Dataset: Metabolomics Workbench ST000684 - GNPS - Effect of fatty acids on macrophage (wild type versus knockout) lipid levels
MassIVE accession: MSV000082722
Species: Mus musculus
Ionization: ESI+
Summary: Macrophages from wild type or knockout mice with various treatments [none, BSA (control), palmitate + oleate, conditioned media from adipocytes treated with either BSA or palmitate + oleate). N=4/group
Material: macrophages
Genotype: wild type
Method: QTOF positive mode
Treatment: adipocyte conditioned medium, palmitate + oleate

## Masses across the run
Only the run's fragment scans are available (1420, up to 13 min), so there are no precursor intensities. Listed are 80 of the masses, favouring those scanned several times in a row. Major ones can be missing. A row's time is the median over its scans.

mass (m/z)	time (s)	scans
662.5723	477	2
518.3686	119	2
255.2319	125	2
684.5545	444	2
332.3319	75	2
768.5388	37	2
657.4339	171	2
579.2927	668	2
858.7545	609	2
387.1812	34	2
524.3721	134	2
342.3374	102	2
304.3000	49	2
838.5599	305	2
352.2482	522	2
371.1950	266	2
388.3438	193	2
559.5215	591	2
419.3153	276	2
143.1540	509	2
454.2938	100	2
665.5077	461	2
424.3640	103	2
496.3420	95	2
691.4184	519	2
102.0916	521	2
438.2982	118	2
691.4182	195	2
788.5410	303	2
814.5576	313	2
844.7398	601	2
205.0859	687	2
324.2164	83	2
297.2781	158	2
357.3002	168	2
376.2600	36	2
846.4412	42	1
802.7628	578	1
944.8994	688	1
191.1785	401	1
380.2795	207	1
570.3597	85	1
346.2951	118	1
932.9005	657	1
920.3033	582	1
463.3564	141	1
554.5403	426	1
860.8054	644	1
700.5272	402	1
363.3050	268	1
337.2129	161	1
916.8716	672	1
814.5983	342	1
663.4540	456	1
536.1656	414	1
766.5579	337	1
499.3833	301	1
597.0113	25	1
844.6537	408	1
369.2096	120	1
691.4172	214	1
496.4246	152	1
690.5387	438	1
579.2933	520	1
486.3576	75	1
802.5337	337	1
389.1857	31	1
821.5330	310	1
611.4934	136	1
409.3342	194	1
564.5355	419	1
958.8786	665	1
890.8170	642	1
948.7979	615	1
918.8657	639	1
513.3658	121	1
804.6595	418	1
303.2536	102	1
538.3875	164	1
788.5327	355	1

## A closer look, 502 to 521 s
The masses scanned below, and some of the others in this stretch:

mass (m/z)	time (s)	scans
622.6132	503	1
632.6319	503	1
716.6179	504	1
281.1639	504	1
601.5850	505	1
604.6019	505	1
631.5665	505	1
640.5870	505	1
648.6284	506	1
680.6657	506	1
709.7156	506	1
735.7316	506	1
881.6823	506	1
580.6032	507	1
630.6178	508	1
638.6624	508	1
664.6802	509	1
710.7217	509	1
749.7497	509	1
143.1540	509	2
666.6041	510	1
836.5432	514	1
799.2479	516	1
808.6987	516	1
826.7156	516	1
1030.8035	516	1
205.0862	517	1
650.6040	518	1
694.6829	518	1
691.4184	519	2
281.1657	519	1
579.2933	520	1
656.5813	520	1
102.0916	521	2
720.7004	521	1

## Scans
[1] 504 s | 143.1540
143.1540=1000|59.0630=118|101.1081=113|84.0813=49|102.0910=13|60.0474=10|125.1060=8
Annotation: Ion C8H19N2+, likely [M+H]+ of C8H18N2; structure open. Confidence 0.87. Likely class: Organonitrogen compounds.
Assigned peaks: m/z 143.1540 C8H19N2+ precursor | m/z 101.1081 C5H13N2+ (C3H6 lost) | m/z 84.0813 C5H10N+ (C3H9N lost)
Chance of each structure for C8H18N2 [M+H]+: 0.06 N,N'-di(propan-2-yl)ethene-1,2-diamine, CC(C)NC=CNC(C)C | 0.06 N,N'-di(propan-2-yl)ethanimidamide, CC(=NC(C)C)NC(C)C | 0.88 other

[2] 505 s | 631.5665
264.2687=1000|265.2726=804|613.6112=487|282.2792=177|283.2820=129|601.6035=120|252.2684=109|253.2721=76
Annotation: Best ion formula, uncertain: C41H75O4+. This ion alone may not settle the call.

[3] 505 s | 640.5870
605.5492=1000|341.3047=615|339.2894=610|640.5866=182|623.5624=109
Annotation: diacylglycerol; DG 18:0_18:1; C39H74O5; [M+NH4]+.
Assigned peaks: m/z 640.5866 C39H78NO5+ precursor | m/z 623.5624 C39H75O5+ (NH3 lost) | m/z 605.5492 C39H73O4+ (H2O + NH3 lost) | m/z 341.3047 C21H41O3+ | m/z 339.2894 C21H39O3+

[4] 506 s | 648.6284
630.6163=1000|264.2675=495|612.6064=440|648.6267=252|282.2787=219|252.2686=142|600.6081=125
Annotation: ceramide; Cer 18:1;O2/24:1; C42H81NO3; [M+H]+.
Assigned peaks: m/z 648.6267 C42H82NO3+ precursor | m/z 630.6163 C42H80NO2+ (H2O lost) | m/z 612.6064 C42H78NO+ (2 H2O lost) | m/z 600.6081 C41H78NO+ (CH4O2 lost) | m/z 282.2787 C18H36NO+ | m/z 264.2675 C18H34N+ | m/z 252.2686 C17H34N+

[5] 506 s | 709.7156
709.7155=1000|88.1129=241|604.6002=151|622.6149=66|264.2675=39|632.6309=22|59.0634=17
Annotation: Small ions: 88.1129 C5H14N+. Formula candidates: C45H93N2O3+ 0.09. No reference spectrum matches.

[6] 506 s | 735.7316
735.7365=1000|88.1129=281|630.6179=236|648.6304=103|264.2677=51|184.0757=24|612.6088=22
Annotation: Small ions: 88.1129 C5H14N+. Formula candidates: C47H95N2O3+ 0.18. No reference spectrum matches.

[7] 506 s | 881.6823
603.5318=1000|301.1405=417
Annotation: Best ion formula, uncertain: C53H94NaO8+.
Assigned peaks: m/z 301.1405 C16H22NaO4+

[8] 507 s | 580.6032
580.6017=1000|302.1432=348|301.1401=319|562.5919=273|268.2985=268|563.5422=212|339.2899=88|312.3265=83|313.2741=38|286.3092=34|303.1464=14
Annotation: Ion C38H78NO2+, likely [M+H]+ of C38H77NO2; structure open.

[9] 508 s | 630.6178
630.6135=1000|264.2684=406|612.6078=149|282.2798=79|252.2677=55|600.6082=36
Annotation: Comes out with scan 4, and together they fit one molecule, C42H81NO3, as [M+H]+ there and [M+H-H2O]+ here. So this ion is probably C42H80NO2+.
Assigned peaks: m/z 612.6078 C42H78NO+ (H2O lost) | m/z 600.6082 C41H78NO+ (CH2O lost) | m/z 282.2798 C18H36NO+ | m/z 264.2684 C18H34N+ | m/z 252.2677 C17H34N+

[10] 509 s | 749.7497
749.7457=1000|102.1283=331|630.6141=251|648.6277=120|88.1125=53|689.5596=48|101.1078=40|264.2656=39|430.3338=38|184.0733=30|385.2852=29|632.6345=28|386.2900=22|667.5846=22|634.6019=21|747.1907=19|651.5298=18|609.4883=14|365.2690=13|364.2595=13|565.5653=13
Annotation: Small ions: 102.1283 C6H16N+, 101.1078 C5H13N2+, 88.1125 C5H14N+. Formula candidates: C48H97N2O3+ 0.18. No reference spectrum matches.

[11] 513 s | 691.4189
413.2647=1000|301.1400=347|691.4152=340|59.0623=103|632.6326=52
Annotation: Ion C40H60NaO8+, likely [M+Na]+ of C40H60O8; structure open. Confidence 0.74.
Assigned peaks: m/z 691.4152 C40H60NaO8+ precursor | m/z 413.2647 C24H38NaO4+ | m/z 301.1400 C16H22NaO4+

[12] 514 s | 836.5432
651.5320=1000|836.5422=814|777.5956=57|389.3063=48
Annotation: phosphatidylserine; PS 40:6; C46H78NO10P; [M+H]+.
Assigned peaks: m/z 836.5422 C46H79NO10P+ precursor | m/z 389.3063 C25H41O3+

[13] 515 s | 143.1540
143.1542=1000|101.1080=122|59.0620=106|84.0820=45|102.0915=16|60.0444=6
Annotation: Ion C8H19N2+, likely [M+H]+ of C8H18N2; structure open.

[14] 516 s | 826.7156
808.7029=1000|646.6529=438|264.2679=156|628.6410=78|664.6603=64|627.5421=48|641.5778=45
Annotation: Ion C49H96NO8+, likely [M+H]+ of C49H95NO8; structure open. Confidence 0.99. Likely class: Sphingolipids.
Assigned peaks: m/z 808.7029 C49H94NO7+ (H2O lost) | m/z 664.6603 C43H86NO3+ | m/z 646.6529 C43H84NO2+ | m/z 628.6410 C43H82NO+ | m/z 264.2679 C18H34N+

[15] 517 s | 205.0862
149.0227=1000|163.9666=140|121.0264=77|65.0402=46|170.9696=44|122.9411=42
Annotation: [M+H-H2O]+ of C12H14O4; probably Monobutyl phthalate, CCCCOC(=O)c1ccccc1C(=O)O or a near isomer. Confidence 0.83. Likely class: Benzene and substituted derivatives.
Assigned peaks: m/z 149.0227 C8H5O3+ (C4H8 lost)
Chance of each structure for C12H14O4 [M+H-H2O]+: 0.40 Monobutyl phthalate, CCCCOC(=O)c1ccccc1C(=O)O | 0.60 other

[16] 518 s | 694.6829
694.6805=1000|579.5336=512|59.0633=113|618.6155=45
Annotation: Reads as inorganic or metal-containing ion. Confidence 0.80.

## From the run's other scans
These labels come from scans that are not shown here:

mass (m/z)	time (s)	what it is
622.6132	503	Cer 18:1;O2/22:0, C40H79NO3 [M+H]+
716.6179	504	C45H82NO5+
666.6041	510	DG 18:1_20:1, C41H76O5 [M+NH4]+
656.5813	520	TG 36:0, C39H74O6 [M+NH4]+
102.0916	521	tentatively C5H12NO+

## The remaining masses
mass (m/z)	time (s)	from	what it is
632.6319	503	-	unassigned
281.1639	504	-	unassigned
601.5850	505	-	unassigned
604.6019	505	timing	probably [M+H-H2O]+ of the molecule that gives 622.6132 (Cer 18:1;O2/22:0)
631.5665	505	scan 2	tentatively C41H75O4+
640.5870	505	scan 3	DG 18:0_18:1, C39H74O5 [M+NH4]+
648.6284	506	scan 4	Cer 18:1;O2/24:1, C42H81NO3 [M+H]+
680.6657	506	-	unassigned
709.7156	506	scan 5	unassigned
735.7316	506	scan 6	unassigned
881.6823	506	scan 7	tentatively C53H94NaO8+
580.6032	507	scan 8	probably C38H77NO2 [M+H]+
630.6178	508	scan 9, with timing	probably [M+H-H2O]+ of the molecule that gives 648.6284 (Cer 18:1;O2/24:1)
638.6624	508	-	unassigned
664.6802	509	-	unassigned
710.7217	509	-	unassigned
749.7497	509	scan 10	unassigned
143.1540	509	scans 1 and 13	probably C8H18N2 [M+H]+
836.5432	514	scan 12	PS 40:6, C46H78NO10P [M+H]+
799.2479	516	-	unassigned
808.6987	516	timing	probably [M+H-H2O]+ of the molecule that gives 826.7156 (C49H95NO8)
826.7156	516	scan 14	probably C49H95NO8 [M+H]+
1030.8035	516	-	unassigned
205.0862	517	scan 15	likely Monobutyl phthalate or an isomer, C12H14O4 [M+H-H2O]+, usually a lab contaminant
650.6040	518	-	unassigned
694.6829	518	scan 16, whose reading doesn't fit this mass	unassigned
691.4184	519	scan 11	probably C40H60O8 [M+Na]+
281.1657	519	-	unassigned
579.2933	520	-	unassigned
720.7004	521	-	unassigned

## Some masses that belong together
- At 503 s, 2 masses probably come from one molecule, Cer 18:1;O2/22:0 (C40H79NO3): 622.6132 [M+H]+ and 604.6019 [M+H-H2O]+.
- At 506 s, 2 masses probably come from one molecule, Cer 18:1;O2/24:1 (C42H81NO3): 648.6284 [M+H]+ and 630.6178 [M+H-H2O]+.
- At 516 s, 2 masses probably come from one molecule, C49H95NO8: 826.7156 [M+H]+ and 808.6987 [M+H-H2O]+.